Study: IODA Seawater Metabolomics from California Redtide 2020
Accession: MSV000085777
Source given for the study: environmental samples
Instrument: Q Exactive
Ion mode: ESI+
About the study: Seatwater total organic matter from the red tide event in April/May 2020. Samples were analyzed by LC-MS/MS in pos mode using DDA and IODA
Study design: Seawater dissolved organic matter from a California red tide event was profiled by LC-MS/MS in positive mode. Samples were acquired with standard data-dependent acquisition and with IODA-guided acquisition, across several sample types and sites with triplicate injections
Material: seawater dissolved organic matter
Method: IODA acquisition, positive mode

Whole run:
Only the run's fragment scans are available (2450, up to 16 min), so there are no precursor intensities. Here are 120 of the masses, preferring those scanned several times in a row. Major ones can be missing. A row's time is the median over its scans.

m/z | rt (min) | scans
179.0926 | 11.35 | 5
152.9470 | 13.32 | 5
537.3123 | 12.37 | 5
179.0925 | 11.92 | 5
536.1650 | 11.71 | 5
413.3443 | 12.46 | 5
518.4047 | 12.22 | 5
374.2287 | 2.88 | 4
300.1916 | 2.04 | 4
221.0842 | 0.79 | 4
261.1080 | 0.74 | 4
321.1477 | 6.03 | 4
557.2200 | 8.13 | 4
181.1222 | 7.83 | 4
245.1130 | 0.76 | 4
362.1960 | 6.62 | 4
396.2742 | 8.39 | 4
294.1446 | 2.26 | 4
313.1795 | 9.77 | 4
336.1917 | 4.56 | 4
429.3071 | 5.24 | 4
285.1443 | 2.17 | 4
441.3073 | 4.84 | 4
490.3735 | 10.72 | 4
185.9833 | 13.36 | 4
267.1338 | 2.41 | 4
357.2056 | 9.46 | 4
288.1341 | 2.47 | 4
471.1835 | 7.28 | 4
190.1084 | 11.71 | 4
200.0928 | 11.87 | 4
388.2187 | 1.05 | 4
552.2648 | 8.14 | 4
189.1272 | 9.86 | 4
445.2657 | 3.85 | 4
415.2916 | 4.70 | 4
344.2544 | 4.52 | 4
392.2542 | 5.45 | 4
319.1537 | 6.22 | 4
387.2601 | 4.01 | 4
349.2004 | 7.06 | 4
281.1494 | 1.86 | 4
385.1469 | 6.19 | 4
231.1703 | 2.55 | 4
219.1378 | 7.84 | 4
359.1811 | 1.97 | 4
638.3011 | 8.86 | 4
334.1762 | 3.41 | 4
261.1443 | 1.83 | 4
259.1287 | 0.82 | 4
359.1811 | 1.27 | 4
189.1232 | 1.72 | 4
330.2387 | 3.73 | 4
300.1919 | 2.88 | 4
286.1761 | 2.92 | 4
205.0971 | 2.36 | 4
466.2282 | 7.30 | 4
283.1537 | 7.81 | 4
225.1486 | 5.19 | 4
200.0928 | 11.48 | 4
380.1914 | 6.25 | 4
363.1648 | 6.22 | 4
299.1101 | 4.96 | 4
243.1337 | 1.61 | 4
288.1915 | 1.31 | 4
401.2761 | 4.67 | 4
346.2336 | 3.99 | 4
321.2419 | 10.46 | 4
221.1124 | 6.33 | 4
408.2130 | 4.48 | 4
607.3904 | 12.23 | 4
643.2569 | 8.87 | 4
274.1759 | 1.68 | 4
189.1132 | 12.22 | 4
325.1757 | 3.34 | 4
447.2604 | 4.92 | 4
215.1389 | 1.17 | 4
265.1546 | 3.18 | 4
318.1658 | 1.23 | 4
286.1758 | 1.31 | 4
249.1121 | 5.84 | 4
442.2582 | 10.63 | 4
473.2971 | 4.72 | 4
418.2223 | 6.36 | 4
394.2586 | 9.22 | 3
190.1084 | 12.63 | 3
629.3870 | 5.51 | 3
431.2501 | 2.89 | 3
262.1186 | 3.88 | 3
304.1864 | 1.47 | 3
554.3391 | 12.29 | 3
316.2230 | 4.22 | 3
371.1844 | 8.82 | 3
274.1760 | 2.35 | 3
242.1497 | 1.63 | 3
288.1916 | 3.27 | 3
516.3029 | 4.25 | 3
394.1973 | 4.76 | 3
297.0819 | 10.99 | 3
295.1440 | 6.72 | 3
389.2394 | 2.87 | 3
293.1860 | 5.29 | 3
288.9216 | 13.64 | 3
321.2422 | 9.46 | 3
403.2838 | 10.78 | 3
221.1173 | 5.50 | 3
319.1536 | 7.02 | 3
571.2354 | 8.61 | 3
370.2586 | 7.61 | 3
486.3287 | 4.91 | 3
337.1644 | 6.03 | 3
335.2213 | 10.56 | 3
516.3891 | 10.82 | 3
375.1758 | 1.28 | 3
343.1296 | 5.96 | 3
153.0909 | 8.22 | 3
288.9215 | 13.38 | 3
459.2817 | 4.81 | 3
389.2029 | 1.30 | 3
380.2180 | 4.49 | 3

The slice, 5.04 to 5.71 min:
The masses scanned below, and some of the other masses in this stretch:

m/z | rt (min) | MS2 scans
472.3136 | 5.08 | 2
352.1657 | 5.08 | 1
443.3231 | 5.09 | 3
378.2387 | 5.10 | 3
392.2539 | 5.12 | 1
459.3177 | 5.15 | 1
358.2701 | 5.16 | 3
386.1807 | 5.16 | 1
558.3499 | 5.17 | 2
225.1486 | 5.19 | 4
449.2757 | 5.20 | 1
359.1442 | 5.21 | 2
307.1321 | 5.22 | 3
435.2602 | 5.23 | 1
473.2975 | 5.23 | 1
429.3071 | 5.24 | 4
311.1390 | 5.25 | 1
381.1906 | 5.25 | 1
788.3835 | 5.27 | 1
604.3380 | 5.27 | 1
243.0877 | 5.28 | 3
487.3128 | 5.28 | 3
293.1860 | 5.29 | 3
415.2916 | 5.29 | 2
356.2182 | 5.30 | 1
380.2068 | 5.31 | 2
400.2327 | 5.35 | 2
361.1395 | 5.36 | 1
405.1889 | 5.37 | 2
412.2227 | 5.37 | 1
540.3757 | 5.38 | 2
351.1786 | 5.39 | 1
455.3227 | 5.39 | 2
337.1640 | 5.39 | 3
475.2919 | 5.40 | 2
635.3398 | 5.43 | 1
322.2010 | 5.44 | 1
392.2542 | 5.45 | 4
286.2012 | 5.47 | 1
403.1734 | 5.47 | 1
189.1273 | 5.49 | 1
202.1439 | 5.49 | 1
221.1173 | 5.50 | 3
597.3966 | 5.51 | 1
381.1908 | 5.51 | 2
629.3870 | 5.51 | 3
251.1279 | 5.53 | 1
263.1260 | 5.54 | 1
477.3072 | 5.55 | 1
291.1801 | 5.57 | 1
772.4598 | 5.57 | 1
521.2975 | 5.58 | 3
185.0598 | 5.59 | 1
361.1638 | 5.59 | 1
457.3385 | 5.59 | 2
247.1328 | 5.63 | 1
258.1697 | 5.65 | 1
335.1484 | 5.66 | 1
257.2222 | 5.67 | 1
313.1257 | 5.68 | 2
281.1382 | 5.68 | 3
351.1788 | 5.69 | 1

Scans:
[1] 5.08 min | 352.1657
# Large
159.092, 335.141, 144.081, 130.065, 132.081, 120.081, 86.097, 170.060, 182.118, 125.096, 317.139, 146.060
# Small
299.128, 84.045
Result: [M+H]+ of C20H21N3O3; probably Trp-Phe, NC(Cc1c[nH]c2ccccc12)C(=O)NC(Cc1ccccc1)C(=O)O or a near isomer.
Peaks: 84.045: C4H6NO+; 86.097: C5H12N+; 120.081: C8H10N+; 125.096: C8H13O+; 130.065: C9H8N+; 132.081: C9H10N+; 144.081: C10H10N+; 146.060: C9H8NO+; 159.092: C10H11N2+; 170.060: C11H8NO+; 182.118: C10H16NO2+

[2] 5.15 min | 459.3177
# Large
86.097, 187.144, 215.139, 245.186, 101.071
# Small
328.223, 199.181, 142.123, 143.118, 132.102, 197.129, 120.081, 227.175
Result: Likely formula C22H42N4O6 ([M+H]+, ion C22H43N4O6+).
Peaks: 86.097: C5H12N+; 101.071: C4H9N2O+; 132.102: C6H14NO2+; 142.123: C8H16NO+; 143.118: C7H15N2O+; 187.144: C9H19N2O2+; 199.181: C11H23N2O+; 215.139: C10H19N2O3+; 245.186: C12H25N2O3+; 328.223: C16H30N3O4+

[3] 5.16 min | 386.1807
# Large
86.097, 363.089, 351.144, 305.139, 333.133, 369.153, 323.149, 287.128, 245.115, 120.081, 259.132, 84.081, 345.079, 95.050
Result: The ion is C18H28NO8+.
Peaks: 95.050: C6H7O+; 287.128: C17H19O4+; 305.139: C17H21O5+; 323.149: C17H23O6+ loss of CH5NO2; 333.133: C18H21O6+ loss of 2 H2O + NH3; 351.144: C18H23O7+ loss of H2O + NH3

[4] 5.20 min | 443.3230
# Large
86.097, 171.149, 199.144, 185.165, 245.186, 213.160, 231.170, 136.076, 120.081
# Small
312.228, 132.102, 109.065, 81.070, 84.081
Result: Likely formula C22H42N4O5 ([M+H]+, ion C22H43N4O5+).
Peaks: 81.070: C6H9+; 84.081: C5H10N+; 86.097: C5H12N+; 109.065: C7H9O+; 120.081: C8H10N+; 132.102: C6H14NO2+; 136.076: C8H10NO+; 171.149: C9H19N2O+; 185.165: C10H21N2O+; 199.144: C10H19N2O2+; 213.160: C11H21N2O2+; 231.170: C11H23N2O3+; 245.186: C12H25N2O3+; 312.228: C16H30N3O3+

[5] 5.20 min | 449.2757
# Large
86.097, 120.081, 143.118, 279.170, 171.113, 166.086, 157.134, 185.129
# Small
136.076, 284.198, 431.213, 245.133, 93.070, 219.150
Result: Likely formula C23H36N4O5 ([M+H]+, ion C23H37N4O5+).
Peaks: 86.097: C5H12N+; 93.070: C7H9+; 120.081: C8H10N+; 136.076: C8H10NO+; 143.118: C7H15N2O+; 157.134: C8H17N2O+; 166.086: C9H12NO2+; 171.113: C8H15N2O2+; 185.129: C9H17N2O2+; 219.150: C13H19N2O+; 245.133: C19H17+; 279.170: C15H23N2O3+; 284.198: C14H26N3O3+

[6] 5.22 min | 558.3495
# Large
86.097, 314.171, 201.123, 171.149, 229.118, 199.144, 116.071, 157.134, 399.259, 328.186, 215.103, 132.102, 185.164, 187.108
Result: Likely formula C26H47N5O8 ([M+H]+, ion C26H48N5O8+).
Peaks: 86.097: C5H12N+; 116.071: C5H10NO2+; 132.102: C6H14NO2+; 157.134: C8H17N2O+; 171.149: C9H19N2O+; 185.164: C10H21N2O+; 187.108: C8H15N2O3+; 199.144: C10H19N2O2+; 201.123: C9H17N2O3+; 215.103: C9H15N2O4+; 229.118: C10H17N2O4+; 314.171: C14H24N3O5+; 328.186: C15H26N3O5+; 399.259: C19H35N4O5+

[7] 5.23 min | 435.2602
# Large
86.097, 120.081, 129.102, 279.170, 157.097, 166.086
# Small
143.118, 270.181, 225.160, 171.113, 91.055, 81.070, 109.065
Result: Likely formula C22H34N4O5 ([M+H]+, ion C22H35N4O5+).
Peaks: 86.097: C5H12N+; 120.081: C8H10N+; 129.102: C6H13N2O+; 143.118: C7H15N2O+; 157.097: C7H13N2O2+; 166.086: C9H12NO2+; 225.160: C12H21N2O2+; 270.181: C13H24N3O3+; 279.170: C15H23N2O3+
Possible structures for C22H34N4O5 [M+H]+ (probability): CC(C)CC(NC(=O)CNC(=O)C(N)C(C)C)C(=O)NC(Cc1ccccc1)C(=O)O (in silico) (0.14); other (0.86)

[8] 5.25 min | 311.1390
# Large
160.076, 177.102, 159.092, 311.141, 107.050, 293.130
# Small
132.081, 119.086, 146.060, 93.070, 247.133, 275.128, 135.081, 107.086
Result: Likely formula C18H18N2O3 ([M+H]+, ion C18H19N2O3+).
Peaks: 93.070: C7H9+; 107.050: C7H7O+; 119.086: C9H11+; 132.081: C9H10N+; 146.060: C9H8NO+; 159.092: C10H11N2+; 160.076: C10H10NO+; 177.102: C10H13N2O+; 311.141: precursor

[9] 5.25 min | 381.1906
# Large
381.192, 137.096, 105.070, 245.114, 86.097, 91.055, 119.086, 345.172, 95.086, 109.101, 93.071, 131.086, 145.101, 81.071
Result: Fragments with one fitting formula: 137.096 C9H13O+, 119.086 C9H11+, 109.101 C8H13+, 105.070 C8H9+, 95.086 C7H11+, 93.071 C7H9+, 91.055 C7H7+, 86.097 C5H12N+. Possible markers: 91.055 (benzyl or tropylium), 86.097 (leucine or isoleucine immonium).

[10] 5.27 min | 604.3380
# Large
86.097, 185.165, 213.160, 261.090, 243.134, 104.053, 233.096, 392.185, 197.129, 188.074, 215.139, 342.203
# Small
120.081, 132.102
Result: Likely formula C27H49N5O8S ([M+H]+, ion C27H50N5O8S+).
Peaks: 86.097: C5H12N+; 104.053: C4H10NS+; 120.081: C8H10N+; 132.102: C6H14NO2+; 185.165: C10H21N2O+; 188.074: C8H14NO2S+; 197.129: C10H17N2O2+; 213.160: C11H21N2O2+; 215.139: C10H19N2O3+; 243.134: C11H19N2O4+; 342.203: C16H28N3O5+; 392.185: C16H30N3O6S+

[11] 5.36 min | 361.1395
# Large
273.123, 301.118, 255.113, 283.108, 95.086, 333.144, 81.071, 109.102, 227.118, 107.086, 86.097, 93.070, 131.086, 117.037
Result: Likely formula C18H20N2O6 ([M+H]+, ion C18H21N2O6+).
Peaks: 81.071: C6H9+; 86.097: C5H12N+; 93.070: C7H9+; 95.086: C7H11+; 107.086: C8H11+; 109.102: C8H13+; 227.118: C14H15N2O+; 255.113: C15H15N2O2+; 273.123: C15H17N2O3+ loss of C3H4O3; 283.108: C16H15N2O3+ loss of C2H6O3; 301.118: C16H17N2O4+ loss of C2H4O2; 333.144: C17H21N2O5+ loss of CO

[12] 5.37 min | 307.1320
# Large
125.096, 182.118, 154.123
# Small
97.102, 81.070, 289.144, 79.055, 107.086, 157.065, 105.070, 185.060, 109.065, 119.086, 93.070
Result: Likely formula C12H22N2O5S ([M+H]+, ion C12H23N2O5S+).
Peaks: 79.055: C6H7+; 81.070: C6H9+; 97.102: C7H13+; 125.096: C8H13O+; 154.123: C9H16NO+; 182.118: C10H16NO2+
Possible structures for C12H22N2O5S [M+H]+ (probability): CCCCCC=CC(=O)NCC(=O)NCCS(=O)(=O)O (in silico) (0.18); other (0.82)

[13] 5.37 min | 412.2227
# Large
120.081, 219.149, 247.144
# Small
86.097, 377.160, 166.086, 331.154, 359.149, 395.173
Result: Likely formula C23H29N3O4 ([M+H]+, ion C23H30N3O4+).
Peaks: 86.097: C5H12N+; 120.081: C8H10N+; 166.086: C9H12NO2+; 219.149: C13H19N2O+; 247.144: C14H19N2O2+
Possible structures for C23H29N3O4 [M+H]+ (probability): Val-Phe-Phe, CC(C)C(N)C(=O)NC(Cc1ccccc1)C(=O)NC(Cc1ccccc1)C(=O)O (0.22); Phe-Val-Phe, CC(C)C(NC(=O)C(N)Cc1ccccc1)C(=O)NC(Cc1ccccc1)C(=O)O (0.07); other (0.71)

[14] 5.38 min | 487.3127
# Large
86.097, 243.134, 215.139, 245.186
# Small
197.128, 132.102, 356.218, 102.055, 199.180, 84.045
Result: Likely formula C23H42N4O7 ([M+H]+, ion C23H43N4O7+).
Peaks: 86.097: C5H12N+; 102.055: C4H8NO2+; 132.102: C6H14NO2+; 197.128: C10H17N2O2+; 199.180: C11H23N2O+; 215.139: C10H19N2O3+; 243.134: C11H19N2O4+; 245.186: C12H25N2O3+; 356.218: C17H30N3O5+

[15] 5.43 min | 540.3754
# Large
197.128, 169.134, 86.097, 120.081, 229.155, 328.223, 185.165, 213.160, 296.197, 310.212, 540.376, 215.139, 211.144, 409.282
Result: Likely formula C27H49N5O6 ([M+H]+, ion C27H50N5O6+).
Peaks: 86.097: C5H12N+; 120.081: C8H10N+; 169.134: C9H17N2O+; 185.165: C10H21N2O+; 197.128: C10H17N2O2+; 211.144: C11H19N2O2+; 213.160: C11H21N2O2+; 215.139: C10H19N2O3+; 229.155: C11H21N2O3+; 296.197: C15H26N3O3+; 310.212: C16H28N3O3+; 328.223: C16H30N3O4+; 409.282: C21H37N4O4+; 540.376: precursor

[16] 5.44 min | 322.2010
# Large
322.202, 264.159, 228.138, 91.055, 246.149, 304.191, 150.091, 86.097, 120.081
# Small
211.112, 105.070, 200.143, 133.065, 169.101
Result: Likely formula C18H27NO4 ([M+H]+, ion C18H28NO4+).
Peaks: 86.097: C5H12N+; 91.055: C7H7+; 105.070: C8H9+; 120.081: C8H10N+; 133.065: C9H9O+; 150.091: C9H12NO+; 169.101: C13H13+; 200.143: C14H18N+; 211.112: C15H15O+; 228.138: C15H18NO+; 246.149: C15H20NO2+ loss of C3H8O2; 264.159: C15H22NO3+ loss of C3H6O; 304.191: C18H26NO3+ loss of H2O; 322.202: precursor

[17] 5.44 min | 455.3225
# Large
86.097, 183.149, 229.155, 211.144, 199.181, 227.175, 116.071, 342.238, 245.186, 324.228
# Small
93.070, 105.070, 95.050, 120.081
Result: Likely formula C23H42N4O5 ([M+H]+, ion C23H43N4O5+).
Peaks: 86.097: C5H12N+; 93.070: C7H9+; 95.050: C6H7O+; 105.070: C8H9+; 116.071: C5H10NO2+; 120.081: C8H10N+; 183.149: C10H19N2O+; 199.181: C11H23N2O+; 211.144: C11H19N2O2+; 227.175: C12H23N2O2+; 229.155: C11H21N2O3+; 245.186: C12H25N2O3+; 324.228: C17H30N3O3+

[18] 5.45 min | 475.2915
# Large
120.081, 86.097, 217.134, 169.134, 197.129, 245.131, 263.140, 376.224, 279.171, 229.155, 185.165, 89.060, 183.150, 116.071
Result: Likely formula C25H38N4O5 ([M+H]+, ion C25H39N4O5+). Class: Polypeptides.
Peaks: 86.097: C5H12N+; 116.071: C5H10NO2+; 120.081: C8H10N+; 169.134: C9H17N2O+; 183.150: C10H19N2O+; 185.165: C10H21N2O+; 197.129: C10H17N2O2+; 217.134: C13H17N2O+; 229.155: C11H21N2O3+; 263.140: C14H19N2O3+; 279.171: C15H23N2O3+; 376.224: C20H30N3O4+ loss of C5H9NO

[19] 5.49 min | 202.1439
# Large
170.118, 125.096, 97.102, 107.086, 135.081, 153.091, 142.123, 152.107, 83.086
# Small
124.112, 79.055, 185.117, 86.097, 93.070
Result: Likely formula C10H19NO3 ([M+H]+, ion C10H20NO3+). Class: Fatty Acyls.
Peaks: 79.055: C6H7+; 83.086: C6H11+; 86.097: C5H12N+; 93.070: C7H9+; 97.102: C7H13+; 107.086: C8H11+; 124.112: C8H14N+ loss of C2H6O3; 125.096: C8H13O+ loss of C2H7NO2; 135.081: C9H11O+; 142.123: C8H16NO+ loss of C2H4O2; 152.107: C9H14NO+; 153.091: C9H13O2+; 170.118: C9H16NO2+ loss of CH4O; 185.117: C10H17O3+ loss of NH3
Possible structures for C10H19NO3 [M+H]+ (probability): methyl 9-amino-9-oxononanoate, COC(=O)CCCCCCCC(N)=O (0.42); 10-amino-10-oxodecanoic acid, NC(=O)CCCCCCCCC(=O)O (0.03); 8-amino-3,6-dimethyl-8-oxooctanoic acid, CC(CCC(C)CC(=O)O)CC(N)=O (0.03); other (0.52)

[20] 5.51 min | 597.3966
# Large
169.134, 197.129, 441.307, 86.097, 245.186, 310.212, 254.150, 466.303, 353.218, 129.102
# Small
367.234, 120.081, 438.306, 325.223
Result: Likely formula C29H52N6O7 ([M+H]+, ion C29H53N6O7+).
Peaks: 86.097: C5H12N+; 120.081: C8H10N+; 129.102: C6H13N2O+; 169.134: C9H17N2O+; 197.129: C10H17N2O2+; 245.186: C12H25N2O3+; 254.150: C12H20N3O3+; 310.212: C16H28N3O3+; 353.218: C17H29N4O4+; 367.234: C18H31N4O4+; 441.307: C22H41N4O5+; 466.303: C23H40N5O5+

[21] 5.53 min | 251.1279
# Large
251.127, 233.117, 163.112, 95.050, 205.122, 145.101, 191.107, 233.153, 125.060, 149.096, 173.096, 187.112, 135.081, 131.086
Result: Level 3: related to the [M+H-2H2O]+ ion of Dihydroartemisinin, CC1CCC2C(C)C(O)OC3OC4(C)CCC1C32OO4, with +O -CH2 (+1.9793 Da). That gives C14H19O4+. The link is tentative.
Peaks: 95.050: C6H7O+; 125.060: C7H9O2+; 135.081: C9H11O+; 149.096: C10H13O+; 163.112: C11H15O+ loss of C3H4O3; 173.096: C12H13O+ loss of C2H6O3; 187.112: C13H15O+ loss of CH2O2 + H2O; 191.107: C12H15O2+ loss of C2H4O2; 205.122: C13H17O2+ loss of CH2O2; 233.117: C14H17O3+ loss of H2O; 251.127: precursor

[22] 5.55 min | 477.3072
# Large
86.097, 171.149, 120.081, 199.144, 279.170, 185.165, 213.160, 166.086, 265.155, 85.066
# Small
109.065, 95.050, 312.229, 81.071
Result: Likely formula C25H40N4O5 ([M+H]+, ion C25H41N4O5+).
Peaks: 81.071: C6H9+; 85.066: C5H9O+; 86.097: C5H12N+; 95.050: C6H7O+; 109.065: C7H9O+; 120.081: C8H10N+; 166.086: C9H12NO2+; 171.149: C9H19N2O+; 185.165: C10H21N2O+; 199.144: C10H19N2O2+; 213.160: C11H21N2O2+; 265.155: C14H21N2O3+; 279.170: C15H23N2O3+; 312.229: C16H30N3O3+

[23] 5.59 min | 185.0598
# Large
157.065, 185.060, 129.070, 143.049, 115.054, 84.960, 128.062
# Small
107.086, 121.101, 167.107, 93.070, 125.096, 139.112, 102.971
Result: The ion is C12H9O2+.
Peaks: 115.054: C9H7+ loss of C3H2O2; 128.062: C10H8+•; 129.070: C10H9+ loss of C2O2; 143.049: C10H7O+ loss of C2H2O; 157.065: C11H9O+ loss of CO; 185.060: precursor

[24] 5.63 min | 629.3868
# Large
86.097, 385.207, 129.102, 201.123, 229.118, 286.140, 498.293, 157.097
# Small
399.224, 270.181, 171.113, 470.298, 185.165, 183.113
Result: Likely formula C29H52N6O9 ([M+H]+, ion C29H53N6O9+).
Peaks: 86.097: C5H12N+; 129.102: C6H13N2O+; 157.097: C7H13N2O2+; 171.113: C8H15N2O2+; 183.113: C9H15N2O2+; 185.165: C10H21N2O+; 201.123: C9H17N2O3+; 229.118: C10H17N2O4+; 270.181: C13H24N3O3+; 286.140: C12H20N3O5+; 385.207: C17H29N4O6+; 399.224: C18H31N4O6+; 470.298: C22H40N5O6+; 498.293: C23H40N5O7+

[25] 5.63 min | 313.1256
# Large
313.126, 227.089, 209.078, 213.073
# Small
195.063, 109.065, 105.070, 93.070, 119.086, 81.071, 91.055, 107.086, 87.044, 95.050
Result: Likely formula C13H22O7 ([M+Na]+, ion C13H22NaO7+).
Peaks: 81.071: C6H9+; 87.044: C4H7O2+; 91.055: C7H7+; 93.070: C7H9+; 95.050: C6H7O+; 105.070: C8H9+; 107.086: C8H11+; 109.065: C7H9O+; 119.086: C9H11+; 195.063: C8H12NaO4+; 209.078: C9H14NaO4+; 213.073: C8H14NaO5+; 227.089: C9H16NaO5+ loss of C4H6O2; 313.126: precursor

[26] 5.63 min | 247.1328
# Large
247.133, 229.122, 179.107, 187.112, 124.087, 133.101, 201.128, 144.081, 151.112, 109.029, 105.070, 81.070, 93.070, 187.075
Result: The ion is C15H19O3+.
Peaks: 81.070: C6H9+; 93.070: C7H9+; 105.070: C8H9+; 109.029: C6H5O2+; 151.112: C10H15O+ loss of C5H4O2; 179.107: C11H15O2+ loss of C4H4O; 187.075: C12H11O2+ loss of C3H8O; 187.112: C13H15O+ loss of C2H4O2; 201.128: C14H17O+ loss of CH2O2; 229.122: C15H17O2+ loss of H2O; 247.133: precursor

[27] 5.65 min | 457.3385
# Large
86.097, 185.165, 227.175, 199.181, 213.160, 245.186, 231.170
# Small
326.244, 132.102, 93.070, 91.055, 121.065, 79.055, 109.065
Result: Likely formula C23H44N4O5 ([M+H]+, ion C23H45N4O5+).
Peaks: 86.097: C5H12N+; 91.055: C7H7+; 93.070: C7H9+; 132.102: C6H14NO2+; 185.165: C10H21N2O+; 199.181: C11H23N2O+; 213.160: C11H21N2O2+; 227.175: C12H23N2O2+; 231.170: C11H23N2O3+; 245.186: C12H25N2O3+; 326.244: C17H32N3O3+

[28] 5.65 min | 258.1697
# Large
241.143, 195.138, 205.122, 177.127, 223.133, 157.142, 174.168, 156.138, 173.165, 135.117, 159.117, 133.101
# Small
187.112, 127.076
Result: The ion is C13H24NO4+.
Peaks: 127.076: C7H11O2+; 135.117: C10H15+; 156.138: C9H18NO+; 159.117: C12H15+; 177.127: C12H17O+; 187.112: C13H15O+; 195.138: C12H19O2+ loss of CH5NO2; 205.122: C13H17O2+ loss of 2 H2O + NH3; 223.133: C13H19O3+ loss of H2O + NH3; 241.143: C13H21O4+ loss of NH3

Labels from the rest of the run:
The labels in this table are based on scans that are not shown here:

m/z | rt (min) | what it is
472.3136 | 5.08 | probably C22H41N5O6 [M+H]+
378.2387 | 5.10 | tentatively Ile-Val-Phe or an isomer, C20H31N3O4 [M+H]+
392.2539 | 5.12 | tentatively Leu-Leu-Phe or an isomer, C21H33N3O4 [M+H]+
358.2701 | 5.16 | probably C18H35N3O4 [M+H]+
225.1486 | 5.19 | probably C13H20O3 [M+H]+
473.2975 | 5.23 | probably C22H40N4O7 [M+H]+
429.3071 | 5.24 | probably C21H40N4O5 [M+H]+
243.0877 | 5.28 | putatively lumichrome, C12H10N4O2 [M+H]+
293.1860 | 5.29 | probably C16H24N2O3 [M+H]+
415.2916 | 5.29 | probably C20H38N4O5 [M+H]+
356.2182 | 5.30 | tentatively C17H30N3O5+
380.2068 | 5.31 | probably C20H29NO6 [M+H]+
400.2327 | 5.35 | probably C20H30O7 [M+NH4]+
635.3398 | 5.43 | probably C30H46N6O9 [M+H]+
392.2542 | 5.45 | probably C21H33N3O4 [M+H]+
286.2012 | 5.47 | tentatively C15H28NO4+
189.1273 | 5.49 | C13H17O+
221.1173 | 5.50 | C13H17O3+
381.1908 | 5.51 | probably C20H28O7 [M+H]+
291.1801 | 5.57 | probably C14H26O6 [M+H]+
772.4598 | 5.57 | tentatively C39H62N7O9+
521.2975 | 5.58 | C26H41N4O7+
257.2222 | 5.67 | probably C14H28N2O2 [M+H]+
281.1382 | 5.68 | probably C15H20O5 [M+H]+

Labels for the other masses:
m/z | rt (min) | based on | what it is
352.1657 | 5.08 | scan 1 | likely Trp-Phe or an isomer, C20H21N3O3 [M+H]+
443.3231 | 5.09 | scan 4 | probably C22H42N4O5 [M+H]+
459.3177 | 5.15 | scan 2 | probably C22H42N4O6 [M+H]+
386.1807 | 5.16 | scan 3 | C18H28NO8+
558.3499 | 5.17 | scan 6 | probably C26H47N5O8 [M+H]+
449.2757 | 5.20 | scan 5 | probably C23H36N4O5 [M+H]+
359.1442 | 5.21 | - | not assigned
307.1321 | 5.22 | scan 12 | probably C12H22N2O5S [M+H]+
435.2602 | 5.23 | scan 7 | probably C22H34N4O5 [M+H]+
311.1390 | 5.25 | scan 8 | probably C18H18N2O3 [M+H]+
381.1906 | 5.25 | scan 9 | not assigned
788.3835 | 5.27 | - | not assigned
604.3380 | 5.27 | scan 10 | probably C27H49N5O8S [M+H]+
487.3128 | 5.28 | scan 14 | probably C23H42N4O7 [M+H]+
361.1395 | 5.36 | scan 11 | probably C18H20N2O6 [M+H]+
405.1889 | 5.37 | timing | probably [M+Na]+ of the molecule that gives 400.2327 (C20H30O7)
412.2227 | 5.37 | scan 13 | probably C23H29N3O4 [M+H]+
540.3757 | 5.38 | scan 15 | probably C27H49N5O6 [M+H]+
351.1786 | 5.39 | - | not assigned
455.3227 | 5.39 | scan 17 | probably C23H42N4O5 [M+H]+
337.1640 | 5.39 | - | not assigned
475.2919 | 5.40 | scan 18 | probably C25H38N4O5 [M+H]+
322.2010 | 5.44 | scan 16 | probably C18H27NO4 [M+H]+
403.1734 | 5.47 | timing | probably [M+Na]+ of the molecule that gives 381.1908 (C20H28O7)
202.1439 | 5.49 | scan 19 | probably C10H19NO3 [M+H]+
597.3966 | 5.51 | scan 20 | probably C29H52N6O7 [M+H]+
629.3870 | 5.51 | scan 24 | probably C29H52N6O9 [M+H]+
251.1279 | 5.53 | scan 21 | C14H19O4+
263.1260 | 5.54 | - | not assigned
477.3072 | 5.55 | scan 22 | probably C25H40N4O5 [M+H]+
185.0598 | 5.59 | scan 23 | C12H9O2+
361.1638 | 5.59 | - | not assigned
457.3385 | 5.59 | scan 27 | probably C23H44N4O5 [M+H]+
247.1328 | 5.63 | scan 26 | C15H19O3+
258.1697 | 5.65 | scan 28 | C13H24NO4+
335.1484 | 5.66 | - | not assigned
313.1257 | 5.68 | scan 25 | probably C13H22O7 [M+Na]+
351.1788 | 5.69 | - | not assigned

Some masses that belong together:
- At 5.35 min, 2 masses probably come from one molecule, C20H30O7: 400.2327 [M+NH4]+ and 405.1889 [M+Na]+.
- At 5.51 min, 2 masses probably come from one molecule, C20H28O7: 381.1908 [M+H]+ and 403.1734 [M+Na]+.